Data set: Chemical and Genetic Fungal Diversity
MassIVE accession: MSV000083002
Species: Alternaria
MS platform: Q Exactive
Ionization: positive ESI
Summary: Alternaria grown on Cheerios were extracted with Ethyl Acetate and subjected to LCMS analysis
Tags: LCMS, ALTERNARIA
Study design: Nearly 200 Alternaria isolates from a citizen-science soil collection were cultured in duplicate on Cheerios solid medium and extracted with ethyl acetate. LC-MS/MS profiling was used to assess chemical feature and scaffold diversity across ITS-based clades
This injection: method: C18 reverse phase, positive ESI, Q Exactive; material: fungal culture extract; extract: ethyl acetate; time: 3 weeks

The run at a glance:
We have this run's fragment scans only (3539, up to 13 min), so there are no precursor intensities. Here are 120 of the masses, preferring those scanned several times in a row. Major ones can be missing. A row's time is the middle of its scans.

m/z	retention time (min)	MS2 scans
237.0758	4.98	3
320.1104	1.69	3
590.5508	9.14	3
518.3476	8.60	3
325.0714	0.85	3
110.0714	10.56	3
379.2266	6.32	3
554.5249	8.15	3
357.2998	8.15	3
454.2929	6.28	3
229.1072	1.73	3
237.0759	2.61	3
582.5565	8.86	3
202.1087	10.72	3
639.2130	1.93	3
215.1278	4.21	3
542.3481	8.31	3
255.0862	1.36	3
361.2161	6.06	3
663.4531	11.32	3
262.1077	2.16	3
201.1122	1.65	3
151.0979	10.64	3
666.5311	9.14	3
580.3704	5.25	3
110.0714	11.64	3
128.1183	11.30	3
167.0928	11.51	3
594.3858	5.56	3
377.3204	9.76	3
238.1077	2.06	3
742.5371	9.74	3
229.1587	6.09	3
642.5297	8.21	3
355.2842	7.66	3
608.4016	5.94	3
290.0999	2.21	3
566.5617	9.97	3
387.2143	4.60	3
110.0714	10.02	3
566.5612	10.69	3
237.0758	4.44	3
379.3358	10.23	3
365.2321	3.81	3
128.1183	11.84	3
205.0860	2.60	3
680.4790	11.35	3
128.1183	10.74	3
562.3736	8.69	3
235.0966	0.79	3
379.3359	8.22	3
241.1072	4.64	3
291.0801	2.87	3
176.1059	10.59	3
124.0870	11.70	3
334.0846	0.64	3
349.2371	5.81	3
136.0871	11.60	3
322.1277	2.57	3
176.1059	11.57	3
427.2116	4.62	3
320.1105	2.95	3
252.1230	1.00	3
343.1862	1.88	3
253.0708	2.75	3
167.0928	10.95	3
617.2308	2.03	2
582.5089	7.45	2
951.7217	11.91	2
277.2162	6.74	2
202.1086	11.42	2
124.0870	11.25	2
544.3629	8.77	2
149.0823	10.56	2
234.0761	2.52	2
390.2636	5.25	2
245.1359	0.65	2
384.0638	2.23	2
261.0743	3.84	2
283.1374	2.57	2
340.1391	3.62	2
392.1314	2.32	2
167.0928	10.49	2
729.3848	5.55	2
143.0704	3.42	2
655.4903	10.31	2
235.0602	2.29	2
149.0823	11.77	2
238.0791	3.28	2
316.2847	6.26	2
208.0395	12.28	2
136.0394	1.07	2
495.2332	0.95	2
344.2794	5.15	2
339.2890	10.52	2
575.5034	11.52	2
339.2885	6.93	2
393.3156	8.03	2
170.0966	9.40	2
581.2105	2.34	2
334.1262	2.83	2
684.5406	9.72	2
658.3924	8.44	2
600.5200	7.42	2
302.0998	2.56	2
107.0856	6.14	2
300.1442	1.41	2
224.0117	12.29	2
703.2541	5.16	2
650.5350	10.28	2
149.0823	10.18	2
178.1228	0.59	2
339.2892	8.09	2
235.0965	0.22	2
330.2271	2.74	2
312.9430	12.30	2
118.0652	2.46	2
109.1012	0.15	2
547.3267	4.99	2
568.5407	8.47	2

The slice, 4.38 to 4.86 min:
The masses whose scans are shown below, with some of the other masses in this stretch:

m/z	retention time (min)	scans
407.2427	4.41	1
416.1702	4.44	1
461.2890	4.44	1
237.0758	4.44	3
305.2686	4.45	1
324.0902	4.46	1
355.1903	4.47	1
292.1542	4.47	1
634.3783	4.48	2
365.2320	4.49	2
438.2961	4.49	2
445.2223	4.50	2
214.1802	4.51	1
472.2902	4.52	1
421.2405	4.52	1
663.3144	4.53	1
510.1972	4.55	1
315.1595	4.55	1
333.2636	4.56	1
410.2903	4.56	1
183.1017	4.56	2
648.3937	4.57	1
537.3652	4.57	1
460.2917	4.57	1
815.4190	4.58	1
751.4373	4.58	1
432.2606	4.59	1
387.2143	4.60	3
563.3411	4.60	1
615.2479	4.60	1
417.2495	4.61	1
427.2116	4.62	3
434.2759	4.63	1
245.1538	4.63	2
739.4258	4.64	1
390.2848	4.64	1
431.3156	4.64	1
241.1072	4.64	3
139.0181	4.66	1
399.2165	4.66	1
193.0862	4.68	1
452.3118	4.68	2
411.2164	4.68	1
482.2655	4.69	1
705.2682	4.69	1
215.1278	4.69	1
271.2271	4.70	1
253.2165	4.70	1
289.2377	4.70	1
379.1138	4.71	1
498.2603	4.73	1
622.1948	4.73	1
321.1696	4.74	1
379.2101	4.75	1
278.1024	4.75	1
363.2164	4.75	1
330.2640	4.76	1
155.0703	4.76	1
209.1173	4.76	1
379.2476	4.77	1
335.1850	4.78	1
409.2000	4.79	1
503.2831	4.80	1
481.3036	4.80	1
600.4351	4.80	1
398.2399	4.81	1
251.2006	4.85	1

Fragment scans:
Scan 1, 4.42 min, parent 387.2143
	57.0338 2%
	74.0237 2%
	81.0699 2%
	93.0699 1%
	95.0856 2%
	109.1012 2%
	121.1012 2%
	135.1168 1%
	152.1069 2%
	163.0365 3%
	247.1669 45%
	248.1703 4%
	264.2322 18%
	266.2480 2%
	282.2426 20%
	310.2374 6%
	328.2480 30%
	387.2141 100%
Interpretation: Tentative composition C21H32NaO5+. A better scan would help confirm this.

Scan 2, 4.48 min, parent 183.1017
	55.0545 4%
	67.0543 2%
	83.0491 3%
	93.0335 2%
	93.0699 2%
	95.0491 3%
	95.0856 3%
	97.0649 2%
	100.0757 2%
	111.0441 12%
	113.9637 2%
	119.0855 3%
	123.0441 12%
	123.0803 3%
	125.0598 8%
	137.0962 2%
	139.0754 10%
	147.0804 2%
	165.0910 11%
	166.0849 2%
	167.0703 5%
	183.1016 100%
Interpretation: Ion C10H15O3+, likely [M+H]+ of C10H14O3; structure open.
Assigned peaks: m/z 55.0545 C4H7+ (loss of C6H8O3); m/z 67.0543 C5H7+ (loss of C5H8O3); m/z 83.0491 C5H7O+ (loss of C5H8O2); m/z 93.0335 C6H5O+ (loss of C4H10O2); m/z 93.0699 C7H9+ (loss of C3H6O3); m/z 95.0491 C6H7O+ (loss of C4H8O2); m/z 95.0856 C7H11+ (loss of C3H4O3); m/z 97.0649 C6H9O+ (loss of C4H6O2); m/z 111.0441 C6H7O2+ (loss of C4H8O); m/z 119.0855 C9H11+ (loss of CH2O2 + H2O); m/z 123.0441 C7H7O2+ (loss of C3H8O); m/z 123.0803 C8H11O+ (loss of C2H4O2); m/z 125.0598 C7H9O2+ (loss of C3H6O); m/z 137.0962 C9H13O+ (loss of CH2O2); m/z 139.0754 C8H11O2+ (loss of C2H4O); m/z 147.0804 C10H11O+ (loss of 2 H2O); m/z 165.0910 C10H13O2+ (loss of H2O); m/z 167.0703 C9H11O3+ (loss of CH4); m/z 183.1016 precursor

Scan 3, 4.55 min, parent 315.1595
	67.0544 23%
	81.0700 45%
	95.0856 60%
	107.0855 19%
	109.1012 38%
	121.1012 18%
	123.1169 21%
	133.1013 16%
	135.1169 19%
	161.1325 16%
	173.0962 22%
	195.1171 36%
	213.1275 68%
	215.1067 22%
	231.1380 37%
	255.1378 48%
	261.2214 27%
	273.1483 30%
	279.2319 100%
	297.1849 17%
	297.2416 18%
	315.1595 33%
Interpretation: Tentative composition C19H23O4+.
Assigned peaks: m/z 67.0544 C5H7+; m/z 81.0700 C6H9+; m/z 95.0856 C7H11+; m/z 107.0855 C8H11+; m/z 109.1012 C8H13+; m/z 123.1169 C9H15+ (loss of C10H8O4); m/z 133.1013 C10H13+ (loss of C9H10O4); m/z 135.1169 C10H15+ (loss of C9H8O4); m/z 161.1325 C12H17+ (loss of C7H6O4); m/z 173.0962 C12H13O+ (loss of C7H10O3); m/z 195.1171 C15H15+ (loss of C4H8O4); m/z 213.1275 C15H17O+ (loss of C4H6O3); m/z 215.1067 C14H15O2+ (loss of C5H8O2); m/z 231.1380 C15H19O2+ (loss of C4H4O2); m/z 255.1378 C17H19O2+ (loss of C2H4O2); m/z 273.1483 C17H21O3+ (loss of C2H2O); m/z 315.1595 precursor

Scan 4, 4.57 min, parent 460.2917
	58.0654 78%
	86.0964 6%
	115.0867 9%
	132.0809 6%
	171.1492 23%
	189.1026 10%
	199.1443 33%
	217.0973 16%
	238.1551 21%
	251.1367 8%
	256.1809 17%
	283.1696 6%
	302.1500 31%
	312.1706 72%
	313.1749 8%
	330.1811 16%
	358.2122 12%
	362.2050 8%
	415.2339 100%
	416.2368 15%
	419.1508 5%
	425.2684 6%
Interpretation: Mass differences fit C2H7N to 415.2339. Fragments with one fitting formula: 171.1492 C9H19N2O+, 132.0809 C9H10N+, 115.0867 C5H11N2O+, 86.0964 C5H12N+, 58.0654 C3H8N+. Ranked ion formulas (unconfirmed): C24H38N5O4+ 0.37.

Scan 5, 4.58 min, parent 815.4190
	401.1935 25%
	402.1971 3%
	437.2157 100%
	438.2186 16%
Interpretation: Tentative composition C42H64NaO14+. A better scan would help confirm this.
Assigned peaks: m/z 401.1935 C21H30NaO6+

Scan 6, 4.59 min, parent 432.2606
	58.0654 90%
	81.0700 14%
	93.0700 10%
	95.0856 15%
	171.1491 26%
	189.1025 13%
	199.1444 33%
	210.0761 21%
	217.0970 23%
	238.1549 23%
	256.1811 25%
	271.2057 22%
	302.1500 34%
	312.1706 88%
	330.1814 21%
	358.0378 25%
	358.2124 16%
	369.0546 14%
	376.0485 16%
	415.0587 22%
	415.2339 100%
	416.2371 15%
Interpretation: Tentatively Tentoxin, CC(C)CC1NC(=O)C(C)N(C)C(=O)CNC(=O)C(=Cc2ccccc2)N(C)C1=O or a related isomer (C22H30N4O4, [M+NH4]+). Likely class: Carboxylic acids and derivatives.
Assigned peaks: m/z 58.0654 C3H8N+; m/z 81.0700 C6H9+; m/z 93.0700 C7H9+; m/z 95.0856 C7H11+; m/z 171.1491 C9H19N2O+; m/z 189.1025 C11H13N2O+; m/z 199.1444 C10H19N2O2+; m/z 210.0761 C10H12NO4+; m/z 217.0970 C12H13N2O2+; m/z 238.1549 C12H20N3O2+ (loss of C10H14N2O2); m/z 256.1811 C16H22N3+ (loss of C6H12N2O4); m/z 271.2057 C19H27O+ (loss of C3H7N5O3); m/z 302.1500 C16H20N3O3+ (loss of C6H14N2O); m/z 312.1706 C18H22N3O2+ (loss of C4H12N2O2); m/z 330.1814 C18H24N3O3+ (loss of C4H10N2O); m/z 358.2124 C20H28N3O3+ (loss of C2H6N2O); m/z 415.2339 C22H31N4O4+ (loss of NH3)

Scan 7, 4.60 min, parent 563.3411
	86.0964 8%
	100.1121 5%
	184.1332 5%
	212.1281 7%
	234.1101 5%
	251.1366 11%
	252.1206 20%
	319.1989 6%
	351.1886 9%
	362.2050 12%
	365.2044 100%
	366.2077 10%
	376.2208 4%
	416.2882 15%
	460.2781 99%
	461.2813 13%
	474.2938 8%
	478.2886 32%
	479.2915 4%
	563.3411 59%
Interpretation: Ion C27H48N4NaO7+, likely [M+Na]+ of C27H48N4O7; structure open.
Assigned peaks: m/z 86.0964 C5H12N+; m/z 100.1121 C6H14N+; m/z 184.1332 C10H18NO2+; m/z 212.1281 C11H18NO3+; m/z 234.1101 C11H17NNaO3+; m/z 251.1366 C11H20N2NaO3+; m/z 252.1206 C11H19NNaO4+; m/z 362.2050 C17H29N3NaO4+; m/z 416.2882 C22H39N3NaO3+ (loss of C5H9NO4); m/z 460.2781 C23H39N3NaO5+ (loss of C4H9NO2); m/z 474.2938 C24H41N3NaO5+ (loss of C3H7NO2); m/z 478.2886 C23H41N3NaO6+ (loss of C4H7NO); m/z 563.3411 precursor

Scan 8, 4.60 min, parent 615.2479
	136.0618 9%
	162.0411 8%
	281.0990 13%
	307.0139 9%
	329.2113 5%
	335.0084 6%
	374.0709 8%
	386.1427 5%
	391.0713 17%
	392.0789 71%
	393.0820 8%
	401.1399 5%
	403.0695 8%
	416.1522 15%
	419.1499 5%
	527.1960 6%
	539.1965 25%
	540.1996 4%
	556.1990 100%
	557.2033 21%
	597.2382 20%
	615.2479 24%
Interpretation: Mass differences fit H2O to 597.2382. Fragments with one fitting formula: 162.0411 C6H4N5O+, 136.0618 C5H6N5+.

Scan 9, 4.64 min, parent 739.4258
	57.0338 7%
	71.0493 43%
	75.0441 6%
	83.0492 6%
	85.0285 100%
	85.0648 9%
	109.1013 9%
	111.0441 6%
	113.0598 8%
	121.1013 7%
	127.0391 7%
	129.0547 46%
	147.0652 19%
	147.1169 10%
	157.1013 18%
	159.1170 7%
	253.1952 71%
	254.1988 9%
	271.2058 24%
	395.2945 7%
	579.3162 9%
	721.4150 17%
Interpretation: Tentatively CC1OC(OC2C(OC3CCC4(C)C(=CCC5C4CCC4(C)C5CC5OC6(CCC(CO)CO6)C(C)C54)C3)OC(CO)C(O)C2O)C(O)C(O)C1O or a related isomer (C39H62O13, [M+H]+). Likely class: Steroids and steroid derivatives.
Assigned peaks: m/z 57.0338 C3H5O+; m/z 71.0493 C4H7O+; m/z 75.0441 C3H7O2+; m/z 83.0492 C5H7O+; m/z 85.0285 C4H5O2+; m/z 85.0648 C5H9O+; m/z 109.1013 C8H13+; m/z 111.0441 C6H7O2+; m/z 113.0598 C6H9O2+; m/z 127.0391 C6H7O3+; m/z 129.0547 C6H9O3+; m/z 147.0652 C6H11O4+; m/z 147.1169 C11H15+; m/z 157.1013 C12H13+; m/z 159.1170 C12H15+; m/z 253.1952 C19H25+; m/z 271.2058 C19H27O+; m/z 395.2945 C27H39O2+; m/z 579.3162 C31H47O10+ (loss of C8H16O3); m/z 721.4150 C39H61O12+ (loss of H2O)

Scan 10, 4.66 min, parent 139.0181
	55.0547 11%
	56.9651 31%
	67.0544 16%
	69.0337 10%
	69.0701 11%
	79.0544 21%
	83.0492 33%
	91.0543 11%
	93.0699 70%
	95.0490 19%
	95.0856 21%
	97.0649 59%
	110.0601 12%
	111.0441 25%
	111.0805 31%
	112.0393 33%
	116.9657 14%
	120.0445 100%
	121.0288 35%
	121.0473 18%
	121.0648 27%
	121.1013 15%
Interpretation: Probably not a sample metabolite as such: calcium adduct ion, CaC4H7N2O+. A better scan would help confirm this.

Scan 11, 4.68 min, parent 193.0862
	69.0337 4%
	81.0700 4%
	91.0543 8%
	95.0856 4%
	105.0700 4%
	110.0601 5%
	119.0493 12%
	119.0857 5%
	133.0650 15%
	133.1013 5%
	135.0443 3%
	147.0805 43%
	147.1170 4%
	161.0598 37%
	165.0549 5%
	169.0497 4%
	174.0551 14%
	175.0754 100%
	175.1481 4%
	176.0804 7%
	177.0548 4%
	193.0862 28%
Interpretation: Composition C11H13O3+; not identified further. A better scan would help confirm this.
Assigned peaks: m/z 91.0543 C7H7+ (loss of C4H6O3); m/z 95.0856 C7H11+ (loss of C4H2O3); m/z 119.0493 C8H7O+ (loss of C3H6O2); m/z 119.0857 C9H11+ (loss of C2H2O3); m/z 133.0650 C9H9O+ (loss of C2H4O2); m/z 147.0805 C10H11O+ (loss of CH2O2); m/z 161.0598 C10H9O2+ (loss of CH4O); m/z 165.0549 C9H9O3+ (loss of C2H4); m/z 175.0754 C11H11O2+ (loss of H2O); m/z 177.0548 C10H9O3+ (loss of CH4); m/z 193.0862 precursor

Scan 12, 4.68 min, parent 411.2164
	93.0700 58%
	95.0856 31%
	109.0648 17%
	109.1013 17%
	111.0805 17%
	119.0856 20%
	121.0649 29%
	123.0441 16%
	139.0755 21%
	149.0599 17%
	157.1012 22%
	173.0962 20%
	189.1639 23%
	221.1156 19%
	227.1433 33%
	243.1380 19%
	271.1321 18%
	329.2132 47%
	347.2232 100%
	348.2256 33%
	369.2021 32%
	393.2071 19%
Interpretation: Ion C25H31O5+, likely [M+H]+ of C25H30O5; structure open.
Assigned peaks: m/z 93.0700 C7H9+; m/z 95.0856 C7H11+; m/z 109.0648 C7H9O+; m/z 109.1013 C8H13+; m/z 111.0805 C7H11O+; m/z 119.0856 C9H11+; m/z 121.0649 C8H9O+; m/z 123.0441 C7H7O2+; m/z 139.0755 C8H11O2+; m/z 149.0599 C9H9O2+; m/z 157.1012 C12H13+; m/z 173.0962 C12H13O+; m/z 189.1639 C14H21+; m/z 227.1433 C16H19O+ (loss of C9H12O4); m/z 243.1380 C16H19O2+ (loss of C9H12O3); m/z 271.1321 C17H19O3+ (loss of C8H12O2); m/z 393.2071 C25H29O4+ (loss of H2O)
Candidates for C25H30O5 [M+H]+, with the chance of each: 0.13 Spirocurvulaide, CC(C=CC(=O)O)=CC(C)=CC1CC2(C=C3CC(C)C(=O)C(C)C31)OC(C)=CC2=O; 0.87 none of these

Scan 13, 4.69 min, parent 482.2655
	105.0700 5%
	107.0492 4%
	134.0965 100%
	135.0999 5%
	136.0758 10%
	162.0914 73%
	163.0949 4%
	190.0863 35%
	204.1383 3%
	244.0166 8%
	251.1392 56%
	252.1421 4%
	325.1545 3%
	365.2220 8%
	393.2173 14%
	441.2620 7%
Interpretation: Ion C27H36N3O5+, likely [M+H]+ of C27H35N3O5; structure open. Likely class: Carboxylic acids and derivatives.
Assigned peaks: m/z 105.0700 C8H9+; m/z 134.0965 C9H12N+; m/z 136.0758 C8H10NO+; m/z 162.0914 C10H12NO+; m/z 190.0863 C11H12NO2+; m/z 251.1392 C13H19N2O3+; m/z 365.2220 C23H29N2O2+ (loss of C4H7NO3); m/z 393.2173 C24H29N2O3+ (loss of C3H7NO2)

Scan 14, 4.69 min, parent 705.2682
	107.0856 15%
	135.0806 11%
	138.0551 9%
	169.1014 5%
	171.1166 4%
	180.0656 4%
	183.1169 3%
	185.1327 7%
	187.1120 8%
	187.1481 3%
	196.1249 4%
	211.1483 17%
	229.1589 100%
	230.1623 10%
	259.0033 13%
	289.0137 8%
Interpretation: Fragments with one fitting formula: 169.1014 C13H13+, 138.0551 C7H8NO2+, 135.0806 C9H11O+, 107.0856 C8H11+. Ranked ion formulas (unconfirmed): C34H45N2O12S+ 0.18.

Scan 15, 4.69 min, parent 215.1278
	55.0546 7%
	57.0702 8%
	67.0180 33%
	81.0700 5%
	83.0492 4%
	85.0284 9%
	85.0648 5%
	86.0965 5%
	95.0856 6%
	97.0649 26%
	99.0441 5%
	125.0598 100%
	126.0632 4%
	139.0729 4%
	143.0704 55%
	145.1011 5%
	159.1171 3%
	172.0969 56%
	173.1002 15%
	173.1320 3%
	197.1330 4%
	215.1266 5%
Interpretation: Ion C11H19O4+, likely [M+H]+ of C11H18O4; structure open.
Assigned peaks: m/z 55.0546 C4H7+ (loss of C7H12O4); m/z 57.0702 C4H9+ (loss of C7H10O4); m/z 67.0180 C4H3O+ (loss of C7H16O3); m/z 81.0700 C6H9+ (loss of C5H10O4); m/z 85.0284 C4H5O2+ (loss of C7H14O2); m/z 85.0648 C5H9O+ (loss of C6H10O3); m/z 95.0856 C7H11+ (loss of C4H8O4); m/z 97.0649 C6H9O+ (loss of C5H10O3); m/z 99.0441 C5H7O2+ (loss of C6H12O2); m/z 125.0598 C7H9O2+ (loss of C4H10O2); m/z 143.0704 C7H11O3+ (loss of C4H8O); m/z 215.1266 precursor

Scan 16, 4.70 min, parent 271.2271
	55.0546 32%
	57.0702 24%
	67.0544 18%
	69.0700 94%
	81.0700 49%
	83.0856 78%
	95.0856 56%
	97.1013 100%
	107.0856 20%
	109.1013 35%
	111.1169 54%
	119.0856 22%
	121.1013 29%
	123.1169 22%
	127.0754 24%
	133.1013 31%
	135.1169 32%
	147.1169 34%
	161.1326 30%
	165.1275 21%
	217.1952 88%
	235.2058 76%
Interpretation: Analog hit: 16-hydroxypalmitic acid | O=C(O)CCCCCCCCCCCCCCCO | [M+H]+ | delta -2.0157 | -H2. So [M+H]+ of C16H30O3. Suggests two fewer hydrogens (one more ring or double bond). The formula is firmer than the structure.
Assigned peaks: m/z 55.0546 C4H7+; m/z 57.0702 C4H9+; m/z 67.0544 C5H7+; m/z 69.0700 C5H9+; m/z 81.0700 C6H9+ (loss of C10H22O3); m/z 83.0856 C6H11+ (loss of C10H20O3); m/z 95.0856 C7H11+ (loss of C9H20O3); m/z 97.1013 C7H13+ (loss of C9H18O3); m/z 107.0856 C8H11+; m/z 109.1013 C8H13+ (loss of C8H18O3); m/z 111.1169 C8H15+ (loss of C8H16O3); m/z 119.0856 C9H11+; m/z 123.1169 C9H15+ (loss of C7H16O3); m/z 127.0754 C7H11O2+ (loss of C9H20O); m/z 133.1013 C10H13+; m/z 135.1169 C10H15+; m/z 147.1169 C11H15+; m/z 217.1952 C16H25+ (loss of 3 H2O); m/z 235.2058 C16H27O+ (loss of 2 H2O)

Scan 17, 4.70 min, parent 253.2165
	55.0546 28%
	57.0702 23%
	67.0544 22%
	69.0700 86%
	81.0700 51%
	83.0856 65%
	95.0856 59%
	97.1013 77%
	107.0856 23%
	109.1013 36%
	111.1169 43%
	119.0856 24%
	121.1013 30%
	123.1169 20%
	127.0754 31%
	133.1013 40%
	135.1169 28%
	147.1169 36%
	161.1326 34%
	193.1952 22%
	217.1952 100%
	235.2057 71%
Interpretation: Comes out with scan 16, and the two masses fit one molecule, C16H30O3, as [M+H]+ there and [M+H-H2O]+ here. So this ion is probably C16H29O2+.
Assigned peaks: m/z 55.0546 C4H7+ (loss of C12H22O2); m/z 57.0702 C4H9+ (loss of C12H20O2); m/z 67.0544 C5H7+ (loss of C11H22O2); m/z 69.0700 C5H9+ (loss of C11H20O2); m/z 81.0700 C6H9+ (loss of C10H20O2); m/z 83.0856 C6H11+ (loss of C10H18O2); m/z 95.0856 C7H11+ (loss of C9H18O2); m/z 97.1013 C7H13+ (loss of C9H16O2); m/z 107.0856 C8H11+ (loss of C8H18O2); m/z 109.1013 C8H13+ (loss of C8H16O2); m/z 111.1169 C8H15+ (loss of C8H14O2); m/z 119.0856 C9H11+; m/z 123.1169 C9H15+ (loss of C7H14O2); m/z 127.0754 C7H11O2+ (loss of C9H18); m/z 133.1013 C10H13+; m/z 135.1169 C10H15+ (loss of C6H14O2); m/z 193.1952 C14H25+ (loss of C2H4O2); m/z 217.1952 C16H25+ (loss of 2 H2O); m/z 235.2057 C16H27O+ (loss of H2O)

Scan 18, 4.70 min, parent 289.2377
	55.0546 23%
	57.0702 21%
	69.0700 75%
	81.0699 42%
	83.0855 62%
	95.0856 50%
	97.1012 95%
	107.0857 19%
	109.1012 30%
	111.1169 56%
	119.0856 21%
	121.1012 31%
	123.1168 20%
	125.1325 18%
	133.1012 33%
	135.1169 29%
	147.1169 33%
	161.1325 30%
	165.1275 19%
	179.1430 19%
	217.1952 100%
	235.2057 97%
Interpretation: Ion C16H33O4+, likely [M+H]+ of C16H32O4; structure open. Likely class: Fatty Acyls.
Assigned peaks: m/z 55.0546 C4H7+; m/z 57.0702 C4H9+; m/z 69.0700 C5H9+; m/z 81.0699 C6H9+; m/z 83.0855 C6H11+; m/z 95.0856 C7H11+; m/z 97.1012 C7H13+ (loss of C9H20O4); m/z 107.0857 C8H11+; m/z 109.1012 C8H13+; m/z 111.1169 C8H15+ (loss of C8H18O4); m/z 119.0856 C9H11+; m/z 123.1168 C9H15+; m/z 125.1325 C9H17+ (loss of C7H16O4); m/z 133.1012 C10H13+; m/z 135.1169 C10H15+; m/z 147.1169 C11H15+; m/z 217.1952 C16H25+; m/z 235.2057 C16H27O+ (loss of 3 H2O)
Candidates for C16H32O4 [M+H]+, with the chance of each: 0.13 10,16-dihydroxyhexadecanoic acid, O=C(O)CCCCCCCCC(O)CCCCCCO; 0.05 9,16-dihydroxy-palmitic acid, O=C(O)CCCCCCCC(O)CCCCCCCO; 0.03 11,16-dihydroxyhexadecanoic acid, O=C(O)CCCCCCCCCC(O)CCCCCO; 0.79 none of these

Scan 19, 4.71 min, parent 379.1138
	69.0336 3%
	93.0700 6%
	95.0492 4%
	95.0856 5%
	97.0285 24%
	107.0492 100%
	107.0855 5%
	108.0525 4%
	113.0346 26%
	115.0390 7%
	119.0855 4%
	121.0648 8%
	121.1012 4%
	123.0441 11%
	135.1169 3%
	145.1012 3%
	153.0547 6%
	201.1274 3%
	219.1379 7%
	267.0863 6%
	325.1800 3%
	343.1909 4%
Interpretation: Ion C17H19N2O8+, likely [M+H]+ of C17H18N2O8; structure open. Likely class: Pyrimidine nucleosides.
Assigned peaks: m/z 93.0700 C7H9+; m/z 95.0856 C7H11+; m/z 97.0285 C5H5O2+; m/z 107.0492 C7H7O+; m/z 107.0855 C8H11+; m/z 113.0346 C4H5N2O2+; m/z 121.0648 C8H9O+; m/z 123.0441 C7H7O2+; m/z 153.0547 C8H9O3+; m/z 219.1379 C14H19O2+ (loss of C3N2O6); m/z 267.0863 C13H15O6+ (loss of C4H4N2O2)

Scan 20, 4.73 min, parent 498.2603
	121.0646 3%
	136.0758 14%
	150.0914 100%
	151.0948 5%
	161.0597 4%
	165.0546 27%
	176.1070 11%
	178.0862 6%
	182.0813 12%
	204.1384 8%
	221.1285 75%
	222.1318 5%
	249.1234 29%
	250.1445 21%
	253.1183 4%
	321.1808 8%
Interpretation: Ion C27H36N3O6+, likely [M+H]+ of C27H35N3O6; structure open. Likely class: Polypeptides.
Assigned peaks: m/z 136.0758 C8H10NO+; m/z 150.0914 C9H12NO+; m/z 161.0597 C10H9O2+; m/z 165.0546 C9H9O3+; m/z 176.1070 C11H14NO+; m/z 178.0862 C10H12NO2+; m/z 182.0813 C9H12NO3+; m/z 204.1384 C13H18NO+; m/z 221.1285 C12H17N2O2+; m/z 249.1234 C13H17N2O3+; m/z 250.1445 C14H20NO3+; m/z 321.1808 C17H25N2O4+ (loss of C10H11NO2)
Candidates for C27H35N3O6 [M+H]+, with the chance of each: 0.11 COc1ccc(CC(N)C(=O)NC(C)C(=O)NC(Cc2ccc(OCC=C(C)C)cc2)C(=O)O)cc1 (in silico); 0.89 none of these

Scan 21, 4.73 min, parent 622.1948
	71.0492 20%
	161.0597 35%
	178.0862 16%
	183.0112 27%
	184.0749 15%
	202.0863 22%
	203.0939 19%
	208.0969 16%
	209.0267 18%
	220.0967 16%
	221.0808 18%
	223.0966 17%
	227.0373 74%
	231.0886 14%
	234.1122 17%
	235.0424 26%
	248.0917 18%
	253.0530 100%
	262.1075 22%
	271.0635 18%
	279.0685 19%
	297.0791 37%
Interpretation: Fragments with one fitting formula: 71.0492 C4H7O+.

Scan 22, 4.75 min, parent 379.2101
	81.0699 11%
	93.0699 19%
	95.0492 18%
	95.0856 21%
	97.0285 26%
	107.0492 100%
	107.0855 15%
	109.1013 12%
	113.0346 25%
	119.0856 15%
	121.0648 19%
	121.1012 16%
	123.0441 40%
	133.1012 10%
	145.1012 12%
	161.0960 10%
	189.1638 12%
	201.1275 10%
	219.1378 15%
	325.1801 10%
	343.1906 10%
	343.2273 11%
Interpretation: Fragments with one fitting formula: 145.1012 C11H13+, 133.1012 C10H13+, 123.0441 C7H7O2+, 121.0648 C8H9O+, 119.0856 C9H11+, 113.0346 C4H5N2O2+, 109.1013 C8H13+, 107.0855 C8H11+, 107.0492 C7H7O+, 97.0285 C5H5O2+, 95.0856 C7H11+, 95.0492 C6H7O+, 93.0699 C7H9+, 81.0699 C6H9+. Ranked ion formulas (unconfirmed): C21H31O6+ 0.18.

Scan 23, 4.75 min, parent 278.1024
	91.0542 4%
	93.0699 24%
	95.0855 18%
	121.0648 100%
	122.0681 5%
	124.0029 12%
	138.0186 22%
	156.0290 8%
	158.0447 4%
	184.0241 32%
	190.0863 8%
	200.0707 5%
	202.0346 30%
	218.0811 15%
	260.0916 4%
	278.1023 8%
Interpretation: Likely MCA17-1, CC=CC=CC=CC(O)=C1C(=O)NC(CC(=O)O)C1=O (C14H15NO5, [M+H]+).
Assigned peaks: m/z 93.0699 C7H9+ from *C=CC=CC=CC; m/z 95.0855 C7H11+ from *C=CC=CC=CC; m/z 121.0648 C8H9O+ (loss of C6H7NO4); m/z 138.0186 C6H4NO3+ (loss of C8H12O2); m/z 156.0290 C6H6NO4+ (loss of C8H10O); m/z 184.0241 C7H6NO5+ from *C(O)=C1C(=O)NC(CC(=O)O)C1=O; m/z 190.0863 C11H12NO2+ (loss of C3H4O3); m/z 200.0707 C12H10NO2+ (loss of C2H6O3); m/z 218.0811 C12H12NO3+ from *C1NC(=O)C(=C(O)C=CC=CC=CC)C1=O; m/z 260.0916 C14H14NO4+ (loss of H2O); m/z 278.1023 precursor
Candidates for C14H15NO5 [M+H]+, with the chance of each: 0.73 MCA17-1, CC=CC=CC=CC(O)=C1C(=O)NC(CC(=O)O)C1=O; 0.27 none of these

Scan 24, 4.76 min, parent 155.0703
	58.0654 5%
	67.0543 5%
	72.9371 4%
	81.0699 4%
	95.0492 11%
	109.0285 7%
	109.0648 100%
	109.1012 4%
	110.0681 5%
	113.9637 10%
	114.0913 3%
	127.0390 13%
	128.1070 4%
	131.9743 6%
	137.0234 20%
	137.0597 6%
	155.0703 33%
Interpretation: Ion C8H11O3+, likely [M+H]+ of C8H10O3; structure open.
Assigned peaks: m/z 67.0543 C5H7+ (loss of C3H4O3); m/z 81.0699 C6H9+ (loss of C2H2O3); m/z 95.0492 C6H7O+ (loss of C2H4O2); m/z 109.0285 C6H5O2+ (loss of C2H6O); m/z 109.0648 C7H9O+ (loss of CH2O2); m/z 127.0390 C6H7O3+ (loss of C2H4); m/z 137.0597 C8H9O2+ (loss of H2O); m/z 155.0703 precursor

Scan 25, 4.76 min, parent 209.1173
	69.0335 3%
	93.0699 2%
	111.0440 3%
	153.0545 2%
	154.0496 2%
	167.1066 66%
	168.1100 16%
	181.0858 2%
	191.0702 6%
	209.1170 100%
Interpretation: Ion C12H17O3+, likely [M+H]+ of C12H16O3; structure open.
Assigned peaks: m/z 69.0335 C4H5O+ (loss of C8H12O2); m/z 111.0440 C6H7O2+ (loss of C6H10O); m/z 167.1066 C10H15O2+ (loss of C2H2O); m/z 209.1170 precursor

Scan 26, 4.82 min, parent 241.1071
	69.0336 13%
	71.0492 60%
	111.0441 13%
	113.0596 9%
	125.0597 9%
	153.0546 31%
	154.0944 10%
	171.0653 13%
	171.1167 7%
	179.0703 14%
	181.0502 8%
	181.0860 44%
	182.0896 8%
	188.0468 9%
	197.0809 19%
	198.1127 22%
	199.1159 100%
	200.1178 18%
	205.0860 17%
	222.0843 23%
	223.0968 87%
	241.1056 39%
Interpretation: Ion C12H17O5+, likely [M+H]+ of C12H16O5; structure open.
Assigned peaks: m/z 69.0336 C4H5O+ (loss of C8H12O4); m/z 71.0492 C4H7O+ (loss of C8H10O4); m/z 111.0441 C6H7O2+ (loss of C6H10O3); m/z 113.0596 C6H9O2+ (loss of C6H8O3); m/z 125.0597 C7H9O2+ (loss of C5H8O3); m/z 153.0546 C8H9O3+ (loss of C4H8O2); m/z 171.0653 C8H11O4+ (loss of C4H6O); m/z 179.0703 C10H11O3+ (loss of C2H6O2); m/z 181.0502 C9H9O4+ (loss of C3H8O); m/z 181.0860 C10H13O3+ (loss of C2H4O2); m/z 197.0809 C10H13O4+ (loss of C2H4O); m/z 205.0860 C12H13O3+ (loss of 2 H2O); m/z 223.0968 C12H15O4+ (loss of H2O); m/z 241.1056 precursor

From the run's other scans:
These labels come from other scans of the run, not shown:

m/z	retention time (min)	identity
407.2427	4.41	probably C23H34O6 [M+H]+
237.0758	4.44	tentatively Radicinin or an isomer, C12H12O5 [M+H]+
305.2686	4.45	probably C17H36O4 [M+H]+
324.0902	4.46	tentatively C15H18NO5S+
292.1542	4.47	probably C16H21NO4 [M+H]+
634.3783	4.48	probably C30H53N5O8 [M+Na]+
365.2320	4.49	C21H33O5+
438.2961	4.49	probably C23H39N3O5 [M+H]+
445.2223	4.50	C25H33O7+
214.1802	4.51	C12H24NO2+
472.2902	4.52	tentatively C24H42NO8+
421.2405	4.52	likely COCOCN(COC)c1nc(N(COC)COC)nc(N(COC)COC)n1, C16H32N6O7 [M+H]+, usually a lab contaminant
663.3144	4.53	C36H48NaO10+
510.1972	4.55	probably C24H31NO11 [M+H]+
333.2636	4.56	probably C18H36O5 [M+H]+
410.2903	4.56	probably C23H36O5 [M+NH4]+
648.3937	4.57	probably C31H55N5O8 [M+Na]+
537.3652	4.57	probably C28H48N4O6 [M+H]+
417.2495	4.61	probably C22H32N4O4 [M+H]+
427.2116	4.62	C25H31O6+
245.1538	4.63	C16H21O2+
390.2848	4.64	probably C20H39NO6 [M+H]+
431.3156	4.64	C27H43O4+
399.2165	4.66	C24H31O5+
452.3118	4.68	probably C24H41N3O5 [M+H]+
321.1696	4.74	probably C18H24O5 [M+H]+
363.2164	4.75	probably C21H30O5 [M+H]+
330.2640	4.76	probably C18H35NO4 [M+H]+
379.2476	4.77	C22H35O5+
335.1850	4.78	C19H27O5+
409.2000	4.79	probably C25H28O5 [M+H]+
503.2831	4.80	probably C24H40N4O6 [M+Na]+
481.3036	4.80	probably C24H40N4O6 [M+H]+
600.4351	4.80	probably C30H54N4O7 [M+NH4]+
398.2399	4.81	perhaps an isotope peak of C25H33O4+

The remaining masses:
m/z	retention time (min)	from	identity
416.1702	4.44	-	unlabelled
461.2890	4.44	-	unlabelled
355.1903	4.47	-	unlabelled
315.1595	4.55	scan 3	tentatively C19H23O4+
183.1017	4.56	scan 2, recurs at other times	probably C10H14O3 [M+H]+ (perhaps background, or a peak's tail)
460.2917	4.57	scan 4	unlabelled
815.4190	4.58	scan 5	tentatively C42H64NaO14+
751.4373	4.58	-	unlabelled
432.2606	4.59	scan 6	tentatively Tentoxin or an isomer, C22H30N4O4 [M+NH4]+
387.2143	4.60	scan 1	tentatively C21H32NaO5+
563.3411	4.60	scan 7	probably C27H48N4O7 [M+Na]+
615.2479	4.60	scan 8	unlabelled
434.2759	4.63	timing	probably [M+NH4]+ of the molecule that gives 417.2495 (C22H32N4O4)
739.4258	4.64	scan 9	tentatively CC1OC(OC2C(OC3CCC4(C)C(=CCC5C4CCC4(C)C5CC5OC6(CCC(CO)CO6)C(C)C54)C3)OC(CO)C(O)C2O)C(O)C(O)C1O or an isomer, C39H62O13 [M+H]+
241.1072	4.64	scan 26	probably C12H16O5 [M+H]+
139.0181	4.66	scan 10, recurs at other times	probably a calcium adduct ion (perhaps background, or a peak's tail)
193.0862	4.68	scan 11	probably C11H13O3+
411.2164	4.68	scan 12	probably C25H30O5 [M+H]+
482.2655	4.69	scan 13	probably C27H35N3O5 [M+H]+
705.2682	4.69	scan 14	unlabelled
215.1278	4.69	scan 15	probably C11H18O4 [M+H]+
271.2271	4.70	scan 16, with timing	probably [M+H-H2O]+ of the molecule that gives 289.2377 (C16H32O4)
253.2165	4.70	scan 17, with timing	probably [M+H-2H2O]+ of the molecule that gives 289.2377 (C16H32O4)
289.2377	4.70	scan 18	probably C16H32O4 [M+H]+
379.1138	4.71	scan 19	probably C17H18N2O8 [M+H]+
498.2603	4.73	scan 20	probably C27H35N3O6 [M+H]+
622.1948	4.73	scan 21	unlabelled
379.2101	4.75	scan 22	unlabelled
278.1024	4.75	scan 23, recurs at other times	likely MCA17-1, C14H15NO5 [M+H]+ (perhaps background, or a peak's tail)
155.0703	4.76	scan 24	probably C8H10O3 [M+H]+
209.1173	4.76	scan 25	probably C12H16O3 [M+H]+
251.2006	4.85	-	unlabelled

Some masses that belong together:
- At 4.61 min, 2 masses probably come from one molecule, C22H32N4O4: 417.2495 [M+H]+ and 434.2759 [M+NH4]+.
- At 4.70 min, 3 masses probably come from one molecule, C16H32O4: 289.2377 [M+H]+, 271.2271 [M+H-H2O]+ and 253.2165 [M+H-2H2O]+.